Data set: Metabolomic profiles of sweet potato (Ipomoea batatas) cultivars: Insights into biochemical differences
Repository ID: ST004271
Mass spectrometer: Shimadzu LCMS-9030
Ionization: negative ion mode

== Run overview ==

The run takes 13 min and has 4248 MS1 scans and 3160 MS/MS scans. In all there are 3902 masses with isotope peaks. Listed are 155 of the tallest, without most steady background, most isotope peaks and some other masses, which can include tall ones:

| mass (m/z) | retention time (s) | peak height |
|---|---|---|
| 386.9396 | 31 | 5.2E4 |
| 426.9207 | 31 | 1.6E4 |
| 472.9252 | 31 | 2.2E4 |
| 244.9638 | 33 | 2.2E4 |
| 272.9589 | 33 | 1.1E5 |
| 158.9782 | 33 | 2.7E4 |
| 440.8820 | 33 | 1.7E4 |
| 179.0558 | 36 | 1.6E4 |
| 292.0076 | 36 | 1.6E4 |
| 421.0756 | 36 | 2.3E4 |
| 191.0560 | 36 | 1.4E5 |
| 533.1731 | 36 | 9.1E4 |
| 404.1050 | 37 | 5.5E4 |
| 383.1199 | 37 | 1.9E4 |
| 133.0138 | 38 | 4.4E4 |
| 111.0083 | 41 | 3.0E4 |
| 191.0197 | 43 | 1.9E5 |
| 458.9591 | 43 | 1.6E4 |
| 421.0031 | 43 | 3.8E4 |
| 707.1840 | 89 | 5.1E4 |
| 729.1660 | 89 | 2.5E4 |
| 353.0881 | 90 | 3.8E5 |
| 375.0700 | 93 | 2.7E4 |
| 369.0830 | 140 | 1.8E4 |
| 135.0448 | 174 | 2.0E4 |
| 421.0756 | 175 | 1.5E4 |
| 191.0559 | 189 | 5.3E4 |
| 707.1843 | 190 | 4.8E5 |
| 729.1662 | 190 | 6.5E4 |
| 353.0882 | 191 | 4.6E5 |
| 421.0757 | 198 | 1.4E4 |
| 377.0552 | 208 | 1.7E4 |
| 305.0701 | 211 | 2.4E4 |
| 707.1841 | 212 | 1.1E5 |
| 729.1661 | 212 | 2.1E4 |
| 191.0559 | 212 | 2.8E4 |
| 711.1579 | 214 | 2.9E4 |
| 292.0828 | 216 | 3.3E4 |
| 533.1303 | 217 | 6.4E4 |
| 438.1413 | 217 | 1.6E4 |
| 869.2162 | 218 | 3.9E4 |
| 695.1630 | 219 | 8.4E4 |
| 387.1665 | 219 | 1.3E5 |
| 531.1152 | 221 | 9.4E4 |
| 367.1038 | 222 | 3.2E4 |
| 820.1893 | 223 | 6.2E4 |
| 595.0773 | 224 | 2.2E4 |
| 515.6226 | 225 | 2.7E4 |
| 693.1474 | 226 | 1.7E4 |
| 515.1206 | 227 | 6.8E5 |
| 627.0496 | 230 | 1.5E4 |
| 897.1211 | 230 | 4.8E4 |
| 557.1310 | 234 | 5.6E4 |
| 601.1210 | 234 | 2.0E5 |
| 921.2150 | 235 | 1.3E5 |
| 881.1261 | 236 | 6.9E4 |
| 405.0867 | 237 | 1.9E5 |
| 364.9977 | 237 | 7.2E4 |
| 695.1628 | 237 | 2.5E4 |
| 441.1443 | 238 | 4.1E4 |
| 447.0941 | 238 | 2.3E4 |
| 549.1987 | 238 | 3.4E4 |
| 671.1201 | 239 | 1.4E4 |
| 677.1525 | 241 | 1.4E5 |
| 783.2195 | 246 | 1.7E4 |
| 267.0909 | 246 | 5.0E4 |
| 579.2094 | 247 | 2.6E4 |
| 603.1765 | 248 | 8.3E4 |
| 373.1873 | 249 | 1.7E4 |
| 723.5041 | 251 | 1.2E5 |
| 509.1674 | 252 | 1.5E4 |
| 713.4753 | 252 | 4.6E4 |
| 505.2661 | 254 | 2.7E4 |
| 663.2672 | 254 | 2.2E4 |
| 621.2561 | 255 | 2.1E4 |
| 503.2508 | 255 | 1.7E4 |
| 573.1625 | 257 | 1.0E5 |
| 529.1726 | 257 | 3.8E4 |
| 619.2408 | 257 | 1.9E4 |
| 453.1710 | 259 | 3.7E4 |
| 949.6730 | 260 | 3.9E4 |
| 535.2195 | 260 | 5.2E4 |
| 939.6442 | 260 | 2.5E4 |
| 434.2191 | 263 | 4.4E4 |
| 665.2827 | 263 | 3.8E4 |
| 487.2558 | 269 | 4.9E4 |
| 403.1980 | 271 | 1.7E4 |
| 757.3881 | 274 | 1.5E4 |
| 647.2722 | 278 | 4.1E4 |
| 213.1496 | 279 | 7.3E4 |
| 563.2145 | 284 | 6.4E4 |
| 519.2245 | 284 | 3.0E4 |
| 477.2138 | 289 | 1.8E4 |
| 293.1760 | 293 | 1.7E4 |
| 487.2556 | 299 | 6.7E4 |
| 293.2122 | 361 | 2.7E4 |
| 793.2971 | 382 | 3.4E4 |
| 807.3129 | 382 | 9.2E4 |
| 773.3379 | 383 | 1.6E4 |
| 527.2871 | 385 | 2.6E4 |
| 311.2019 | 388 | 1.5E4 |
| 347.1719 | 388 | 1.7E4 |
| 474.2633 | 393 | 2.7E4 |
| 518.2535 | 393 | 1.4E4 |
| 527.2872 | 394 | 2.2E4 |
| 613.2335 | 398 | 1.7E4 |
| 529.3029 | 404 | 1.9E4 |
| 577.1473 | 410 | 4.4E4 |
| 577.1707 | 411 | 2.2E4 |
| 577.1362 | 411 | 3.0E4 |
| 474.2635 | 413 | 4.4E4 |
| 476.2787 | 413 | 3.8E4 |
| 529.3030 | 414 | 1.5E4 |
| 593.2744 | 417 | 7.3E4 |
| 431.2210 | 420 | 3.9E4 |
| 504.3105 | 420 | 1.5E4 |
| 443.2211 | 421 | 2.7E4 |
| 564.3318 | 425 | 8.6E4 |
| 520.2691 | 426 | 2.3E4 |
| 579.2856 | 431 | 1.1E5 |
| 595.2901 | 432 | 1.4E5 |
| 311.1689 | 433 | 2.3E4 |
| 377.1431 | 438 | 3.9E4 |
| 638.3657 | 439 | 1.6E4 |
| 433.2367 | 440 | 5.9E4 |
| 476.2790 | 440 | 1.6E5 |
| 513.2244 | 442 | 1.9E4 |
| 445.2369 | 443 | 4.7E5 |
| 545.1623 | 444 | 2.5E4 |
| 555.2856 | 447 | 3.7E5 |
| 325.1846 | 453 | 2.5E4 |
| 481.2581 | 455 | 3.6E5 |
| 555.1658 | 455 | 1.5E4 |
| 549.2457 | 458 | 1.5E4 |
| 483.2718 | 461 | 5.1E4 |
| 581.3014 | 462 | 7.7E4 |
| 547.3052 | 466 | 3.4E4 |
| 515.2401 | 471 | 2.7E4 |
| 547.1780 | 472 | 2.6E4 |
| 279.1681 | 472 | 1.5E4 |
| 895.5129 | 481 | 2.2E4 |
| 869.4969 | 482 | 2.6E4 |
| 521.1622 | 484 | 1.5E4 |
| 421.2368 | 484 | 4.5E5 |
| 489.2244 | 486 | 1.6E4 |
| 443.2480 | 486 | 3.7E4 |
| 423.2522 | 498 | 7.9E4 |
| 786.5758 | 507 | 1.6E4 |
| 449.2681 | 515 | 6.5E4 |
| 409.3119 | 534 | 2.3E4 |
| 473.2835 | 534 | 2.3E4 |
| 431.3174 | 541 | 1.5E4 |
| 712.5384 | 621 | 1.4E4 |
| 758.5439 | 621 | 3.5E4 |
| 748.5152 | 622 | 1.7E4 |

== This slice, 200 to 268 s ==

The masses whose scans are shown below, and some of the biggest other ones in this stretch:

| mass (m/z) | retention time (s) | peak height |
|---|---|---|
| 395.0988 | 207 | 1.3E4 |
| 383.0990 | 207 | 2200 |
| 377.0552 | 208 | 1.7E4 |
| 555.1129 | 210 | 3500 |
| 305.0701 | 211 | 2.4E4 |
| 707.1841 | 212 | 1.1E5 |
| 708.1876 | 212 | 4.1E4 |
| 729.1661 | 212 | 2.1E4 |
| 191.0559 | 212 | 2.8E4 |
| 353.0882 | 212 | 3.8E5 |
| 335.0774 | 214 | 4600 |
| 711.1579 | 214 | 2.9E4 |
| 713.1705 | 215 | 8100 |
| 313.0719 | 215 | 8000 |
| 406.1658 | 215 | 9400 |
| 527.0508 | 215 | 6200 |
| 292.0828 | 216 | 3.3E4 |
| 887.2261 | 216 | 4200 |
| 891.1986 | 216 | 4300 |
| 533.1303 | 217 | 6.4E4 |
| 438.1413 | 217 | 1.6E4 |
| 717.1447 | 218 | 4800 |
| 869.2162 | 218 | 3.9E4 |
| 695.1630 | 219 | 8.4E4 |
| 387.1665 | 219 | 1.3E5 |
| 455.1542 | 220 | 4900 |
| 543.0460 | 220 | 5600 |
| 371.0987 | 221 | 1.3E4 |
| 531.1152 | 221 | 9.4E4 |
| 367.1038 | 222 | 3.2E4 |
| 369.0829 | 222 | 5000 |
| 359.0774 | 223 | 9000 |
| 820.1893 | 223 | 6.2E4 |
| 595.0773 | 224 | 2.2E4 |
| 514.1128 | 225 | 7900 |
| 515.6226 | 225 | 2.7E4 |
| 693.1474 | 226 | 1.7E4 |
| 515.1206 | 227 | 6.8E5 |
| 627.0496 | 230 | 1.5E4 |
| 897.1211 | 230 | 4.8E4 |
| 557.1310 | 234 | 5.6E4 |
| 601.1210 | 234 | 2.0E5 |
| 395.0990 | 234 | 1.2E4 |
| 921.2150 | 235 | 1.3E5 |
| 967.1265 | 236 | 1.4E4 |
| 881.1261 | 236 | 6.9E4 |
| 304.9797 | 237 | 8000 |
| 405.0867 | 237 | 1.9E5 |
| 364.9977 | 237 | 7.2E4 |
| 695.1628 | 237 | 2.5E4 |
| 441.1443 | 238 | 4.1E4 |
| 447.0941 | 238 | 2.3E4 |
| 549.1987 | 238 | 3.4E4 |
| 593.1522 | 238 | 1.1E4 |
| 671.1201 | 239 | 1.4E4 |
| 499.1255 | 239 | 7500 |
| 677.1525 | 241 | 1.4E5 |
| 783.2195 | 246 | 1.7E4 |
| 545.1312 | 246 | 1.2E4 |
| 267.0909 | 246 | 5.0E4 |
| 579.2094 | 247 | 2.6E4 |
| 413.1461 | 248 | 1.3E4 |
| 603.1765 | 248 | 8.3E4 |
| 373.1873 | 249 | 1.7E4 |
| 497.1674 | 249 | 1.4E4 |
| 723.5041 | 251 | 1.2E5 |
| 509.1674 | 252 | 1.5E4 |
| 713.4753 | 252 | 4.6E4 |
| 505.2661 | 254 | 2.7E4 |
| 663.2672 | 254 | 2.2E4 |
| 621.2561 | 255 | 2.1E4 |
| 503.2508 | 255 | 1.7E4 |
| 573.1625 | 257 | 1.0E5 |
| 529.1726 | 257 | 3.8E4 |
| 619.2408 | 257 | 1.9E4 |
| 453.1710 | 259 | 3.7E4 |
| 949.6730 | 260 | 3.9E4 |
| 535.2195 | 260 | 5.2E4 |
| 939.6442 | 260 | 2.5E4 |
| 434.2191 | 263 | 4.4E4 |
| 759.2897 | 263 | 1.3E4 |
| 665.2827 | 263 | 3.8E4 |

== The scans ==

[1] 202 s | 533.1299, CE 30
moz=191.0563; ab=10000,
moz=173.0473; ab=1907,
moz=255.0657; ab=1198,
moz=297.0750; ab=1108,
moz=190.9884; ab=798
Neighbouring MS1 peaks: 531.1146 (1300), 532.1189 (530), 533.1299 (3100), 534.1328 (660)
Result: Composition C25H25O13-; not identified further.
Fragment ions:
- m/z 191.0563 C7H11O6-
- m/z 255.0657 C15H11O4-
- m/z 297.0750 C17H13O5-

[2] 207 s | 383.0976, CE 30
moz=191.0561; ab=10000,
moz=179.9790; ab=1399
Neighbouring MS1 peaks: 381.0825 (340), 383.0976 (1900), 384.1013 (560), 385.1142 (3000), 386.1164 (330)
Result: Composition C17H19O10-; not identified further. Class: Organooxygen compounds. A better scan would help confirm this.
Fragment ions:
- m/z 191.0561 C7H11O6-

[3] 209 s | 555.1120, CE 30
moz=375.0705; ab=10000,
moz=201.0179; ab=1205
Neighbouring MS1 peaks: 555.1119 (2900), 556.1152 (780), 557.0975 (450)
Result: Likely formula C25H26O13 ([M+Na-2H]-, ion C25H24NaO13-). Class: Organooxygen compounds. Another ion of the same compound would help confirm this.

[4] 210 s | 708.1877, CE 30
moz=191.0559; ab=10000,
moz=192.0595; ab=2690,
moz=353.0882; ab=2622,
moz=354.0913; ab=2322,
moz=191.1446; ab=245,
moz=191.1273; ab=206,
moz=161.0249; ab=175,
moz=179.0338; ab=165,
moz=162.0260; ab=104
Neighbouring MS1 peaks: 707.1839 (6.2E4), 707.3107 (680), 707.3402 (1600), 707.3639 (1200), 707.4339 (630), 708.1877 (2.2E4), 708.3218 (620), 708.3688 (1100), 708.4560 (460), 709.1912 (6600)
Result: Composition C32H35O18-; not identified further. The selected precursor is its M+1 isotope peak.

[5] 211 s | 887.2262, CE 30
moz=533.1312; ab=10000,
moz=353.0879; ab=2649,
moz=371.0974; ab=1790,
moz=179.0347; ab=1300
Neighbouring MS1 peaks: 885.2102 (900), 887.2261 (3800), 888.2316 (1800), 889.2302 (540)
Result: Best ion formula, uncertain: C41H43O22-.
Fragment ions:
- m/z 179.0347 C9H7O4-
- m/z 353.0879 C16H17O9-
- m/z 371.0974 C16H19O10-
- m/z 533.1312 C25H25O13-

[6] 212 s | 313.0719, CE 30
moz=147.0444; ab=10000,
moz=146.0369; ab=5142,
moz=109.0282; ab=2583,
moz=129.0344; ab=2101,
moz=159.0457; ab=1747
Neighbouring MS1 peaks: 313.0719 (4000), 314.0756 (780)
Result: Likely formula C17H14O6 ([M-H]-, ion C17H13O6-).
Fragment ions:
- m/z 129.0344 C9H5O-
- m/z 146.0369 C9H6O2-•
- m/z 147.0444 C9H7O2-
- m/z 159.0457 C10H7O2-
Chance of each structure for C17H14O6 [M-H]-:
- salvianolic acid F, O=C(O)C=Cc1ccc(O)c(O)c1C=Cc1ccc(O)c(O)c1 (0.19)
- O=C(O)C1=Cc2ccc(O)c(O)c2CC1c1ccc(O)c(O)c1 (0.08)
- O=C1OC(c2ccc(O)c(O)c2)CC1=Cc1ccc(O)c(O)c1 (0.07)
- something else (0.66)

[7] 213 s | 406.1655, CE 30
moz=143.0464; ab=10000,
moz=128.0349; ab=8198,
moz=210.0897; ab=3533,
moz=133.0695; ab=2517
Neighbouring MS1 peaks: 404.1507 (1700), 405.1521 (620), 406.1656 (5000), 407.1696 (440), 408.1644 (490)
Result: Likely formula C16H29N3O7S ([M-H]-, ion C16H28N3O7S-). Class: Carboxylic acids and derivatives.
Fragment ions:
- m/z 128.0349 C5H6NO3-
- m/z 133.0695 C6H13OS-
- m/z 143.0464 C5H7N2O3-
- m/z 210.0897 C11H14O4-•
Chance of each structure for C16H29N3O7S [M-H]-:
- CCCC(CCO)SCC(NC(=O)CCC(N)C(=O)O)C(=O)NCC(=O)O (0.13)
- something else (0.87)

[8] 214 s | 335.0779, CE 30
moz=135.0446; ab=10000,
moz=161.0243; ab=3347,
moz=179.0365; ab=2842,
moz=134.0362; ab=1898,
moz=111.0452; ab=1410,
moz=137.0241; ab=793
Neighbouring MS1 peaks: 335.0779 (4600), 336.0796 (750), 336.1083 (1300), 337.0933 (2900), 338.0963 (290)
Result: Composition C16H15O8-; not identified further. Class: Cinnamic acids and derivatives.
Fragment ions:
- m/z 111.0452 C6H7O2-
- m/z 134.0362 C8H6O2-•
- m/z 135.0446 C8H7O2-
- m/z 137.0241 C7H5O3-
- m/z 161.0243 C9H5O3-

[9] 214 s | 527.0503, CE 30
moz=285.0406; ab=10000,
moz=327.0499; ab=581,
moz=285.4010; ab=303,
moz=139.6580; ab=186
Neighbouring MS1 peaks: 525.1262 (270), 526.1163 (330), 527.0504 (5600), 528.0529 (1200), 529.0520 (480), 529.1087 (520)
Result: Best ion formula, uncertain: C21H19O14S-.
Fragment ions:
- m/z 285.0406 C15H9O6-
- m/z 327.0499 C17H11O7-

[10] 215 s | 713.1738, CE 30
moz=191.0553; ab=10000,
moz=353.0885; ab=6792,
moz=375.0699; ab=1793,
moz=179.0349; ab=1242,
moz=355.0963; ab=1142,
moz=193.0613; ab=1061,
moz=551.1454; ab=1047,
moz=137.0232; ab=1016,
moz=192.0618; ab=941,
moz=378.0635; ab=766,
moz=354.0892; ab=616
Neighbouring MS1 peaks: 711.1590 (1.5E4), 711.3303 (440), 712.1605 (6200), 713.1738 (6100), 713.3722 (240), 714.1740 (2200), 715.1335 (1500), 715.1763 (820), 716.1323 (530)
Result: Best ion formula, uncertain: C34H33O17-. Another ion of the same compound would help confirm this.
Fragment ions:
- m/z 179.0349 C9H7O4-
- m/z 191.0553 C7H11O6-
- m/z 353.0885 C16H17O9-
- m/z 355.0963 C23H15O4-
- m/z 375.0699 C18H15O9-

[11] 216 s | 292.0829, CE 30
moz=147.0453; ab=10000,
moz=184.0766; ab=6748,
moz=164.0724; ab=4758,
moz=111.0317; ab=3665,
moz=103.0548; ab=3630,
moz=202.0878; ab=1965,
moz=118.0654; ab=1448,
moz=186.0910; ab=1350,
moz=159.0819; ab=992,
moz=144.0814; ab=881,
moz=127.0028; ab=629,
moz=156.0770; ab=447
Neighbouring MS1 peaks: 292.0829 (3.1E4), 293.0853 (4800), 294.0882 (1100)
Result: Likely formula C14H15NO6 ([M-H]-, ion C14H14NO6-). Class: Carboxylic acids and derivatives.
Fragment ions:
- m/z 103.0548 C8H7-
- m/z 111.0317 C5H5NO2-•
- m/z 118.0654 C8H8N-
- m/z 127.0028 C5H3O4-
- m/z 144.0814 C10H10N-
- m/z 147.0453 C9H7O2-
- m/z 159.0819 C11H11O-
- m/z 164.0724 C9H10NO2-
- m/z 184.0766 C12H10NO-
- m/z 202.0878 C12H12NO2- (loss of C2H2O4)
Chance of each structure for C14H15NO6 [M-H]-:
- O=C(CCC(=O)C(=O)O)NC(Cc1ccccc1)C(=O)O (in silico) (0.19)
- O=C(O)CCC(=O)C(=O)NC(Cc1ccccc1)C(=O)O (in silico) (0.04)
- something else (0.77)

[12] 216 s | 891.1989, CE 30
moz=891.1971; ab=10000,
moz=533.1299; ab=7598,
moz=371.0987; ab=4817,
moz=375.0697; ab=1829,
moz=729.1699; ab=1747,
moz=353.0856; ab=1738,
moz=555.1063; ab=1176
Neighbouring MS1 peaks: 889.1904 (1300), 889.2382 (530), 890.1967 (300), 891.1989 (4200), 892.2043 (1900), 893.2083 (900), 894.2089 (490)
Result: Best ion formula, uncertain: C41H40NaO21-. Another ion of the same compound would help confirm this.
Fragment ions:
- m/z 371.0987 C16H19O10-
- m/z 533.1299 C25H25O13-
- m/z 891.1971 C41H40NaO21- (precursor)

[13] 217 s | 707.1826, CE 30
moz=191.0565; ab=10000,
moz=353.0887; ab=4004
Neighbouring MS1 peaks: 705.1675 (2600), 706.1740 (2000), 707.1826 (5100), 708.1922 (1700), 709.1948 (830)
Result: Composition C32H35O18-; not identified further. Class: Organooxygen compounds.
Fragment ions:
- m/z 191.0565 C7H11O6-
- m/z 353.0887 C16H17O9-

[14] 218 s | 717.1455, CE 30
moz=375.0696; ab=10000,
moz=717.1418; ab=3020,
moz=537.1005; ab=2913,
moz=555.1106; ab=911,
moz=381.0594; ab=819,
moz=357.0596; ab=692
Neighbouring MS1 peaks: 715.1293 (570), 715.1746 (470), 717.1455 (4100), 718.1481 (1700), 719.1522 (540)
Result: Likely formula C34H32O16 ([M+Na-2H]-, ion C34H30NaO16-). Another ion of the same compound would help confirm this.
Fragment ions:
- m/z 375.0696 C16H16NaO9-
- m/z 555.1106 C25H24NaO13-
- m/z 717.1418 C34H30NaO16- (precursor)

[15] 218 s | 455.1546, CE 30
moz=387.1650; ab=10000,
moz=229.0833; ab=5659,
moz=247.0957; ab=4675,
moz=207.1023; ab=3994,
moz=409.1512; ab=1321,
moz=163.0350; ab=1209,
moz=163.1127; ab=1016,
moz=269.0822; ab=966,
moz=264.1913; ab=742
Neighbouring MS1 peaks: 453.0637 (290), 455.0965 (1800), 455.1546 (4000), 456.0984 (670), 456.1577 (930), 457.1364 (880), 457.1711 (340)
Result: Composition C19H28NaO11-; not identified further. Another ion of the same compound would help confirm this.
Fragment ions:
- m/z 163.1127 C11H15O-
- m/z 207.1023 C12H15O3-
- m/z 229.0833 C12H14NaO3-
- m/z 247.0957 C12H16NaO4-
- m/z 269.0822 C16H13O4-
- m/z 387.1650 C18H27O9- (loss of CHNaO2)

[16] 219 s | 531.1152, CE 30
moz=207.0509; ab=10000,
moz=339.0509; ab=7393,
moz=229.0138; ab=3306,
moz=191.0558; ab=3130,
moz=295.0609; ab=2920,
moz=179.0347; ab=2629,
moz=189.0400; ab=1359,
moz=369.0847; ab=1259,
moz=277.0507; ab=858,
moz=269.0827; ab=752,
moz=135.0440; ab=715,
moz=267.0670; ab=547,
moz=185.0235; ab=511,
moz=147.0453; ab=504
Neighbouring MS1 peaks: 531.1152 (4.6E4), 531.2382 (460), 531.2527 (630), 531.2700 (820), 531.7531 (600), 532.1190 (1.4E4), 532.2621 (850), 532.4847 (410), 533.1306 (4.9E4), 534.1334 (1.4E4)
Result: Likely formula C25H24O13 ([M-H]-, ion C25H23O13-).
Fragment ions:
- m/z 135.0440 C8H7O2-
- m/z 147.0453 C9H7O2-
- m/z 179.0347 C9H7O4-
- m/z 189.0400 C7H9O6-
- m/z 191.0558 C7H11O6-
- m/z 207.0509 C7H11O7-
- m/z 267.0670 C16H11O4-
- m/z 269.0827 C16H13O4-
- m/z 277.0507 C17H9O4-
- m/z 295.0609 C17H11O5-
- m/z 339.0509 C18H11O7-
Chance of each structure for C25H24O13 [M-H]-:
- O=C(O)CC1OCC(O)C(O)C1OC(=O)C1=Cc2cc(O)c(O)cc2C(c2ccc(O)c(O)c2)C1C(=O)O (0.33)
- something else (0.67)

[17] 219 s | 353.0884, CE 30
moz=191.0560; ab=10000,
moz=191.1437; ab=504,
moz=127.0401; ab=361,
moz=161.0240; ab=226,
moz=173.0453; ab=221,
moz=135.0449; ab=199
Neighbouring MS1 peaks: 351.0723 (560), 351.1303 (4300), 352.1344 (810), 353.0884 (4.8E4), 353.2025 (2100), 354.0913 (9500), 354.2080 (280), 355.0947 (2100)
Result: Chlorogenic Acid, C16H18O9, [M-H]-, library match (level 2). SMILES O=C(C=Cc1ccc(O)c(O)c1)OC1CC(O)(C(=O)O)CC(O)C1O. Class: Organic oxygen compounds / Organooxygen compounds.
Fragment ions:
- m/z 127.0401 C6H7O3-
- m/z 135.0449 C8H7O2- (*C=Cc1ccc(O)c(O)c1)
- m/z 161.0240 C9H5O3- (*C(=O)C=Cc1ccc(O)c(O)c1)
- m/z 173.0453 C7H9O5- (*C1CC(O)(C(=O)O)CC(O)C1O)
- m/z 191.0560 C7H11O6- quinate

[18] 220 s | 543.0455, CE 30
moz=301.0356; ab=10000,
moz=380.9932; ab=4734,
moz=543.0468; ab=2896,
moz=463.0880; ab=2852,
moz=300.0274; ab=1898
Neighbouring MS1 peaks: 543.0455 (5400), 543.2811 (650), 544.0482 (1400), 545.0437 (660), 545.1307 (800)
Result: Likely formula C21H20O15S ([M-H]-, ion C21H19O15S-). Class: Flavonoids.
Fragment ions:
- m/z 300.0274 C15H8O7-•
- m/z 301.0356 C15H9O7-
- m/z 463.0880 C21H19O12- (loss of SO3)
- m/z 543.0468 C21H19O15S- (precursor)

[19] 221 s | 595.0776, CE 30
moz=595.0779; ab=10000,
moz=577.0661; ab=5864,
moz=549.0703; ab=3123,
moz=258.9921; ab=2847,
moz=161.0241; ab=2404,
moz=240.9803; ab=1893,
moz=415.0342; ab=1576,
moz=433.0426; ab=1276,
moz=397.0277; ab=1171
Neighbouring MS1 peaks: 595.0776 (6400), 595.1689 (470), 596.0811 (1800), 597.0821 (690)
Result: Composition C25H23O15S-; not identified further. Class: Organooxygen compounds.
Fragment ions:
- m/z 161.0241 C9H5O3-
- m/z 240.9803 C9H5O6S-
- m/z 258.9921 C9H7O7S-
- m/z 415.0342 C16H15O11S-
- m/z 549.0703 C24H21O13S- (loss of CH2O2)
- m/z 577.0661 C25H21O14S- (loss of H2O)
- m/z 595.0779 C25H23O15S- (precursor)

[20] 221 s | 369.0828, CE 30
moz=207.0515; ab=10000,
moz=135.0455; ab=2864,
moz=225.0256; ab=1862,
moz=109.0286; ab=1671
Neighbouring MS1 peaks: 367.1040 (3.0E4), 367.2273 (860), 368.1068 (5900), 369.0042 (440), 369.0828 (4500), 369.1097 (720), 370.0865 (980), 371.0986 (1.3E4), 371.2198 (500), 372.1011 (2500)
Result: Likely formula C16H18O10 ([M-H]-, ion C16H17O10-).
Fragment ions:
- m/z 109.0286 C6H5O2-
- m/z 135.0455 C8H7O2-
- m/z 207.0515 C7H11O7-
- m/z 225.0256 C6H9O9-
Chance of each structure for C16H18O10 [M-H]-:
- O=C(C=Cc1ccc(O)c(O)c1)OC1CC(O)(C(=O)O)C(O)C(O)C1O (0.22)
- O=C(C=Cc1ccc(O)c(O)c1)OC1C(O)C(O)CC(O)(C(=O)O)C1O (in silico) (0.07)
- something else (0.71)

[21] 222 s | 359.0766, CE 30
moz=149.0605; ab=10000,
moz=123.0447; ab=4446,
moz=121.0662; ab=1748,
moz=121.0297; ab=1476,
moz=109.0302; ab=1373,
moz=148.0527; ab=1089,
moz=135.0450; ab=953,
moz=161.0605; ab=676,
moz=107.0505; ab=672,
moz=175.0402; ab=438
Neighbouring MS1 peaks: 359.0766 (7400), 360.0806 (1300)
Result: Best ion formula, uncertain: C18H15O8-.
Fragment ions:
- m/z 107.0505 C7H7O-
- m/z 109.0302 C6H5O2-
- m/z 121.0297 C7H5O2-
- m/z 121.0662 C8H9O-
- m/z 123.0447 C7H7O2-
- m/z 135.0450 C8H7O2-
- m/z 148.0527 C9H8O2-•
- m/z 149.0605 C9H9O2-
- m/z 161.0605 C10H9O2-
- m/z 175.0402 C10H7O3-

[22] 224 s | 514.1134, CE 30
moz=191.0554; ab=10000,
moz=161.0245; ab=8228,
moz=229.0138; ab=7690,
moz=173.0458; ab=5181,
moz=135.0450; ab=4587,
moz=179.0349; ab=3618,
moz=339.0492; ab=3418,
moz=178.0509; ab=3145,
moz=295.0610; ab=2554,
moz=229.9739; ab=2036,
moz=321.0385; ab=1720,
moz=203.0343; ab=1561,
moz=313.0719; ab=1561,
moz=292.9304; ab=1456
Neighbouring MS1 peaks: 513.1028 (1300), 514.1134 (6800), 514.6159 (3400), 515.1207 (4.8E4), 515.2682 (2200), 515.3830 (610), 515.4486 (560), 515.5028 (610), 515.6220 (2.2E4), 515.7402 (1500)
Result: Reads as multiply charged ion. Another ion of the same compound would help confirm this.

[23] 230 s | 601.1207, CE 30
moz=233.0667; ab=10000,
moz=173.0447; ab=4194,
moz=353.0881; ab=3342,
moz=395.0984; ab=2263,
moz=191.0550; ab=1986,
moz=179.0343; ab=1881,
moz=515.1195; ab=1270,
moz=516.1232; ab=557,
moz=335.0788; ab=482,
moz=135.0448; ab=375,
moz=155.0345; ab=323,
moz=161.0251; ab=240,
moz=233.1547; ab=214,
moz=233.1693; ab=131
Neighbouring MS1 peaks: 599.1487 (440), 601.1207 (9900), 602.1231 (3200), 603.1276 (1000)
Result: Likely formula C28H26O15 ([M-H]-, ion C28H25O15-). Class: Carboxylic acids and derivatives.
Fragment ions:
- m/z 173.0447 C7H9O5-
- m/z 179.0343 C9H7O4-
- m/z 191.0550 C7H11O6-
- m/z 233.0667 C9H13O7-
- m/z 353.0881 C16H17O9-
- m/z 395.0984 C18H19O10-
- m/z 515.1195 C25H23O12- (loss of C3H2O3)
Chance of each structure for C28H26O15 [M-H]-:
- O=C(O)CC(=O)OC1C(OC(=O)C=Cc2ccc(O)c(O)c2)CC(O)(C(=O)O)CC1OC(=O)C=Cc1ccc(O)c(O)c1 (0.19)
- O=C(O)CC(=O)OC1CC(O)(C(=O)O)CC(OC(=O)C=Cc2ccc(O)c(O)c2)C1OC(=O)C=Cc1ccc(O)c(O)c1 (0.10)
- O=C(O)CC(=O)OC1CC(OC(=O)C=Cc2ccc(O)c(O)c2)(C(=O)O)CC(OC(=O)C=Cc2ccc(O)c(O)c2)C1O (0.10)
- O=C(O)CC(=O)OC1C(O)CC(OC(=O)C=Cc2ccc(O)c(O)c2)(C(=O)O)CC1OC(=O)C=Cc1ccc(O)c(O)c1 (0.07)
- COC(=O)C(=O)OC1(C(=O)O)CC(OC(=O)C=Cc2ccc(O)c(O)c2)C(O)C(OC(=O)C=Cc2ccc(O)c(O)c2)C1 (0.06)
- something else (0.48)

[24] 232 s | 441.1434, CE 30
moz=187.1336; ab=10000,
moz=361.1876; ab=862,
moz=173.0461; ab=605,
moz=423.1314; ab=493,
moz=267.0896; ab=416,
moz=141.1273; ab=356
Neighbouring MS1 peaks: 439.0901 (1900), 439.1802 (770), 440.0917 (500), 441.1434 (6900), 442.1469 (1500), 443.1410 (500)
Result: Likely formula C17H30O11S ([M-H]-, ion C17H29O11S-). A better scan would help confirm this.
Fragment ions:
- m/z 173.0461 C7H9O5-
- m/z 187.1336 C10H19O3-
- m/z 267.0896 C10H19O6S-
- m/z 361.1876 C17H29O8- (loss of SO3)
- m/z 423.1314 C17H27O10S- (loss of H2O)

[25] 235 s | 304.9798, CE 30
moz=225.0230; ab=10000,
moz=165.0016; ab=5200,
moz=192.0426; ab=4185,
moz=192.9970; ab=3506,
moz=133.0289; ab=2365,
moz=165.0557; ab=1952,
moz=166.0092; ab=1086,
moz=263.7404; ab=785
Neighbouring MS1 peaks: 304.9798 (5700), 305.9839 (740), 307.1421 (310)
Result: Likely formula C10H10O7S2 ([M-H]-, ion C10H9O7S2-).
Fragment ions:
- m/z 133.0289 C8H5O2-
- m/z 165.0016 C8H5O2S-
- m/z 165.0557 C9H9O3-
- m/z 166.0092 C8H6O2S-•
- m/z 192.0426 C10H8O4-•
- m/z 192.9970 C9H5O3S-
- m/z 225.0230 C10H9O4S- (loss of SO3)

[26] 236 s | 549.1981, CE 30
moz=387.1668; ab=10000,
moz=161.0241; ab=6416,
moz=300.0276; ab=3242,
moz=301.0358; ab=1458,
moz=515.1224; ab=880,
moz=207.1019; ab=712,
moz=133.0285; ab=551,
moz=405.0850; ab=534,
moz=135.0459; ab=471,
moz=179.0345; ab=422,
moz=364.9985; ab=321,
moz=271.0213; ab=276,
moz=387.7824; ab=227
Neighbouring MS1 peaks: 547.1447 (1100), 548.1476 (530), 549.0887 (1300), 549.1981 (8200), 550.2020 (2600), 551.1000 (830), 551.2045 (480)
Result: Composition C27H33O12-; not identified further.
Fragment ions:
- m/z 133.0285 C8H5O2-
- m/z 135.0459 C8H7O2-
- m/z 161.0241 C9H5O3-
- m/z 179.0345 C9H7O4-
- m/z 207.1019 C12H15O3-
- m/z 300.0276 C15H8O7-•
- m/z 301.0358 C15H9O7-
- m/z 387.1668 C18H27O9-

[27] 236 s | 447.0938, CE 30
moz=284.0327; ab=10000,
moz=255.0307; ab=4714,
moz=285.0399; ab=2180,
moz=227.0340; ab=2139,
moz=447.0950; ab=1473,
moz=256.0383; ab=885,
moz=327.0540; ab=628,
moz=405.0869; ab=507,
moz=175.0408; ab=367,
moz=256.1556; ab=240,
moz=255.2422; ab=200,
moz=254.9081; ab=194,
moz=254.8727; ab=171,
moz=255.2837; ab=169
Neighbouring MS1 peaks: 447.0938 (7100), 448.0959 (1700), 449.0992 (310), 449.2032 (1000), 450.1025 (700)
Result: [M-H]- of Kaempferol-3-O-glucoside (C21H20O11); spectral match. O=c1c(OC2OC(CO)C(O)C(O)C2O)c(-c2ccc(O)cc2)oc2cc(O)cc(O)c12 Isomers are not excluded. Class: Phenylpropanoids and polyketides / Flavonoids.
Fragment ions:
- m/z 227.0340 C13H7O4-
- m/z 284.0327 C15H8O6-•
- m/z 285.0399 C15H9O6-
- m/z 447.0950 C21H19O11- (precursor)

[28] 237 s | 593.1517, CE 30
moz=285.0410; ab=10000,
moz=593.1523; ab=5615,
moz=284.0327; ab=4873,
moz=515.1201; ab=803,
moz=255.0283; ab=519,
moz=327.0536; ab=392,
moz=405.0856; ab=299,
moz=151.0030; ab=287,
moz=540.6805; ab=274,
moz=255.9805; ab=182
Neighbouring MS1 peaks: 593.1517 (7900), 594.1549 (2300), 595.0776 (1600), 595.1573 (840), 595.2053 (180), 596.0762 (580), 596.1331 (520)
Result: Composition C27H29O15-; not identified further.
Fragment ions:
- m/z 284.0327 C15H8O6-•
- m/z 285.0410 C15H9O6-
- m/z 515.1201 C25H23O12- (loss of C2H6O3)
- m/z 593.1523 C27H29O15- (precursor)

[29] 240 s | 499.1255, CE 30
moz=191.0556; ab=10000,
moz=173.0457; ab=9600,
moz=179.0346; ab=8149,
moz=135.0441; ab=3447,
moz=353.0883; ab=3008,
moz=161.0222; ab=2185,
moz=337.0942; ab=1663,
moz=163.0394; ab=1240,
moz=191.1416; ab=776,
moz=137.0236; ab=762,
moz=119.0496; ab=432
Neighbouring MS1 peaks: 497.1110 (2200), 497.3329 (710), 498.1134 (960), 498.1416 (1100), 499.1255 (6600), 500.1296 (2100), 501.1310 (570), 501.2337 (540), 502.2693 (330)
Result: Likely formula C25H24O11 ([M-H]-, ion C25H23O11-). Class: Organooxygen compounds.
Fragment ions:
- m/z 119.0496 C8H7O-
- m/z 135.0441 C8H7O2-
- m/z 137.0236 C7H5O3-
- m/z 163.0394 C9H7O3-
- m/z 173.0457 C7H9O5-
- m/z 179.0346 C9H7O4-
- m/z 191.0556 C7H11O6-
- m/z 353.0883 C16H17O9-
Chance of each structure for C25H24O11 [M-H]-:
- O=C(C=Cc1ccc(O)c(O)c1)OC1CC(O)(C(=O)O)CC(O)C1OC(=O)C=Cc1ccc(O)cc1 (0.04)
- O=C(C=Cc1cccc(O)c1)OC1CC(O)(C(=O)O)CC(O)C1OC(=O)C=Cc1ccc(O)c(O)c1 (0.04)
- O=C(C=Cc1ccc(O)cc1)OC1CC(O)(C(=O)O)CC(O)C1OC(=O)C=Cc1ccc(O)c(O)c1 (in silico) (0.04)
- O=C(C=Cc1ccc(O)cc1)OC1CC(O)(C(=O)O)CC(OC(=O)C=Cc2ccc(O)c(O)c2)C1O (0.04)
- something else (0.84)

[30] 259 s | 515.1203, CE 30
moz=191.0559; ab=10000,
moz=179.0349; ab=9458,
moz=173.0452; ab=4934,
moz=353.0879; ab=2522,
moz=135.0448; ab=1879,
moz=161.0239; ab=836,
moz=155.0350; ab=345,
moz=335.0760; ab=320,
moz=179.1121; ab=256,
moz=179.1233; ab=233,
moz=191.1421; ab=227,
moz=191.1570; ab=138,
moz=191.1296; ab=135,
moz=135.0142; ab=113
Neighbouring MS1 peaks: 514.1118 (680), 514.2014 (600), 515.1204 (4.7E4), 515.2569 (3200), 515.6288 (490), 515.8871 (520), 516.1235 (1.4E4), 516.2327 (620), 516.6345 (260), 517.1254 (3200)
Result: Likely 3,4-di-O-caffeoylquinic acid, O=C(C=Cc1ccc(O)c(O)c1)OC1CC(O)(C(=O)O)CC(O)C1OC(=O)C=Cc1ccc(O)c(O)c1 (C25H24O12, [M-H]-). Class: Organooxygen compounds.
Fragment ions:
- m/z 135.0448 C8H7O2- (*C=Cc1ccc(O)c(O)c1)
- m/z 161.0239 C9H5O3- (*C(=O)C=Cc1ccc(O)c(O)c1)
- m/z 173.0452 C7H9O5-
- m/z 179.0349 C9H7O4- caffeate
- m/z 191.0559 C7H11O6- quinate
- m/z 353.0879 C16H17O9-
Chance of each structure for C25H24O12 [M-H]-:
- 3,4-di-O-caffeoylquinic acid, O=C(C=Cc1ccc(O)c(O)c1)OC1CC(O)(C(=O)O)CC(O)C1OC(=O)C=Cc1ccc(O)c(O)c1 (0.70)
- Isochlorogenic acid A, O=C(C=Cc1ccc(O)c(O)c1)OC1CC(O)(C(=O)O)CC(OC(=O)C=Cc2ccc(O)c(O)c2)C1O (0.05)
- something else (0.25)

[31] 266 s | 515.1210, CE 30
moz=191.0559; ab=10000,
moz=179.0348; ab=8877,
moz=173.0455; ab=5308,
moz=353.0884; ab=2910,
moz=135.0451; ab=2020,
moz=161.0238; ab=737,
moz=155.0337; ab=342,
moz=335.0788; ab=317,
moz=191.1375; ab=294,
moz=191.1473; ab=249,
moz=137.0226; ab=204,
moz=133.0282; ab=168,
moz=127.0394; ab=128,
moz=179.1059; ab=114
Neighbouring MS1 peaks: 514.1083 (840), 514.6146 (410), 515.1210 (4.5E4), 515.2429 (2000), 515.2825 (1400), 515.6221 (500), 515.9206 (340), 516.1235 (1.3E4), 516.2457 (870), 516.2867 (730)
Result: Likely 3,4-di-O-caffeoylquinic acid, O=C(C=Cc1ccc(O)c(O)c1)OC1CC(O)(C(=O)O)CC(O)C1OC(=O)C=Cc1ccc(O)c(O)c1 (C25H24O12, [M-H]-). Class: Organooxygen compounds.
Fragment ions:
- m/z 135.0451 C8H7O2- (*C=Cc1ccc(O)c(O)c1)
- m/z 161.0238 C9H5O3- (*C(=O)C=Cc1ccc(O)c(O)c1)
- m/z 173.0455 C7H9O5-
- m/z 179.0348 C9H7O4- caffeate
- m/z 191.0559 C7H11O6- quinate
- m/z 353.0884 C16H17O9-
Chance of each structure for C25H24O12 [M-H]-:
- 3,4-di-O-caffeoylquinic acid, O=C(C=Cc1ccc(O)c(O)c1)OC1CC(O)(C(=O)O)CC(O)C1OC(=O)C=Cc1ccc(O)c(O)c1 (0.70)
- Isochlorogenic acid A, O=C(C=Cc1ccc(O)c(O)c1)OC1CC(O)(C(=O)O)CC(OC(=O)C=Cc2ccc(O)c(O)c2)C1O (0.05)
- something else (0.25)

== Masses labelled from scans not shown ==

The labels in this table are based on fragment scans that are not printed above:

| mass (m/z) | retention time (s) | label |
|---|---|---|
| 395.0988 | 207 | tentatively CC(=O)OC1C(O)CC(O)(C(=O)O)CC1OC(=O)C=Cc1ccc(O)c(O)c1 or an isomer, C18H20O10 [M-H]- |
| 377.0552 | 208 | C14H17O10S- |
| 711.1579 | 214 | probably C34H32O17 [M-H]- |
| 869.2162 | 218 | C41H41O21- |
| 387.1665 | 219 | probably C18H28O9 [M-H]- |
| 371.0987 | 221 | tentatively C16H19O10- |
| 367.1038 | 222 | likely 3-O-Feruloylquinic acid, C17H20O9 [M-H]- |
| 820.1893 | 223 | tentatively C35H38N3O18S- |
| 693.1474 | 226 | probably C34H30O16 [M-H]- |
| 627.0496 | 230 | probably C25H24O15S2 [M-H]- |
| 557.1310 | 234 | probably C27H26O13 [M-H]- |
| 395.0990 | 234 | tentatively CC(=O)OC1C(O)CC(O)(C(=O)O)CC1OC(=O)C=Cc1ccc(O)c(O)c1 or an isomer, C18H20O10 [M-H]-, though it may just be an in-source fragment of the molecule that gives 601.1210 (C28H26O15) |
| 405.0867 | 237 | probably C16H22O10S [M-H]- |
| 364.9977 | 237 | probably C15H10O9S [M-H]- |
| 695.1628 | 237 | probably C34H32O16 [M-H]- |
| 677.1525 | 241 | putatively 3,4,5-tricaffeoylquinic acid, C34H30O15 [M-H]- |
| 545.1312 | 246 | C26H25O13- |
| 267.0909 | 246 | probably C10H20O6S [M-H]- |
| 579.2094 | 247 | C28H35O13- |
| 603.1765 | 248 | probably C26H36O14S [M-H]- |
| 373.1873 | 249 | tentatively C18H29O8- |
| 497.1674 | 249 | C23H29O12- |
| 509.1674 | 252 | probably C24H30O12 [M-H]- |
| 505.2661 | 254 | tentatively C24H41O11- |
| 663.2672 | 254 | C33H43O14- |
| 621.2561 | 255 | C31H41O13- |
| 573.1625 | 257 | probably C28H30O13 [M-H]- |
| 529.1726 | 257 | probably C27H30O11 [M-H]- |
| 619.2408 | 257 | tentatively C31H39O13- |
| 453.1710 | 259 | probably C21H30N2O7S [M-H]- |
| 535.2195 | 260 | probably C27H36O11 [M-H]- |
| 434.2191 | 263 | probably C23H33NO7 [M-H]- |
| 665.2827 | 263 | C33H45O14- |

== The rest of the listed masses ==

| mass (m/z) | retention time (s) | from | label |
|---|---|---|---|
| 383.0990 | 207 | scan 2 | probably C17H19O10- |
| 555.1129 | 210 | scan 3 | probably C25H26O13 [M+Na-2H]- |
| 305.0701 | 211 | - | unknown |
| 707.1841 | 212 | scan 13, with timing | probably [2M-H]- of the molecule that gives 353.0882 (putatively Chlorogenic Acid) |
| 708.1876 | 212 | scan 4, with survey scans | probably an isotope peak of 707.1841 |
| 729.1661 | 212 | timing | probably [2M+Na-2H]- of the molecule that gives 353.0882 (putatively Chlorogenic Acid) |
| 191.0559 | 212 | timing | probably an in-source fragment of the molecule that gives 353.0882 (putatively Chlorogenic Acid) |
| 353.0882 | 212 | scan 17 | putatively Chlorogenic Acid, C16H18O9 [M-H]- |
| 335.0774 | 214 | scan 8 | C16H15O8- |
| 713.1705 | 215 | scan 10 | tentatively C34H33O17- |
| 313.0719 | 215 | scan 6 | probably C17H14O6 [M-H]- |
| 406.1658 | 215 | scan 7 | probably C16H29N3O7S [M-H]- |
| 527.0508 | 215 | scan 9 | tentatively C21H19O14S- |
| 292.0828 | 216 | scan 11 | probably C14H15NO6 [M-H]- |
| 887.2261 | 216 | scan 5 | tentatively C41H43O22- |
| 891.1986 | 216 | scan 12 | tentatively C41H40NaO21- |
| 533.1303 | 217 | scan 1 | C25H25O13- |
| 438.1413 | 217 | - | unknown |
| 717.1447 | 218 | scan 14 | probably C34H32O16 [M+Na-2H]- |
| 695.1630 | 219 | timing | probably [M-H]- of the molecule that gives 717.1447 (C34H32O16) |
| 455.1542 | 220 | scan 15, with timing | probably [M-H+HCOONa]- of the molecule that gives 387.1665 (C18H28O9) |
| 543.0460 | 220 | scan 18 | probably C21H20O15S [M-H]- |
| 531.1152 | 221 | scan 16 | probably C25H24O13 [M-H]- |
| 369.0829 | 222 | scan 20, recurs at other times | probably C16H18O10 [M-H]- (perhaps background, or a peak's tail) |
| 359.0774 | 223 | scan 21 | tentatively C18H15O8- |
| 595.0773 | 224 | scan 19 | C25H23O15S- |
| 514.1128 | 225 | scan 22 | probably a multiply charged ion |
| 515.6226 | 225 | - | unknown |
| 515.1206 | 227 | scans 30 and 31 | likely 3,4-di-O-caffeoylquinic acid, C25H24O12 [M-H]- |
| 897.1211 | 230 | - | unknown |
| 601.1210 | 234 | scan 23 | probably C28H26O15 [M-H]- |
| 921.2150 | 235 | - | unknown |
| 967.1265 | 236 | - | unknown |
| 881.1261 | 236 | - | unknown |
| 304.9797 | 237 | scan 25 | probably C10H10O7S2 [M-H]- |
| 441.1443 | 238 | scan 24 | probably C17H30O11S [M-H]- |
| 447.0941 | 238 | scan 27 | putatively Kaempferol-3-O-glucoside or an isomer, C21H20O11 [M-H]- |
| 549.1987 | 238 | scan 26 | C27H33O12- |
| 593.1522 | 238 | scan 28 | C27H29O15- |
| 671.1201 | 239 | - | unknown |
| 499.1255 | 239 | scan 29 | probably C25H24O11 [M-H]- |
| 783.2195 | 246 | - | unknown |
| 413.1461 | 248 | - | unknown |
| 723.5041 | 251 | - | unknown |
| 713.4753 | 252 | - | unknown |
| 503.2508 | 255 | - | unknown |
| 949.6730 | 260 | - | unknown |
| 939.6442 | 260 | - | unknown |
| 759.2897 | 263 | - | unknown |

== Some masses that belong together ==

- At 212 s, 4 masses probably come from one molecule, putatively Chlorogenic Acid (C16H18O9): 353.0882 [M-H]-, 707.1841 [2M-H]-, 729.1661 [2M+Na-2H]- and 191.0559 fragment.
- At 218 s, 2 masses probably come from one molecule, C34H32O16: 717.1447 [M+Na-2H]- and 695.1630 [M-H]-.
- At 219 s, 2 masses probably come from one molecule, C18H28O9: 387.1665 [M-H]- and 455.1542 [M-H+HCOONa]-.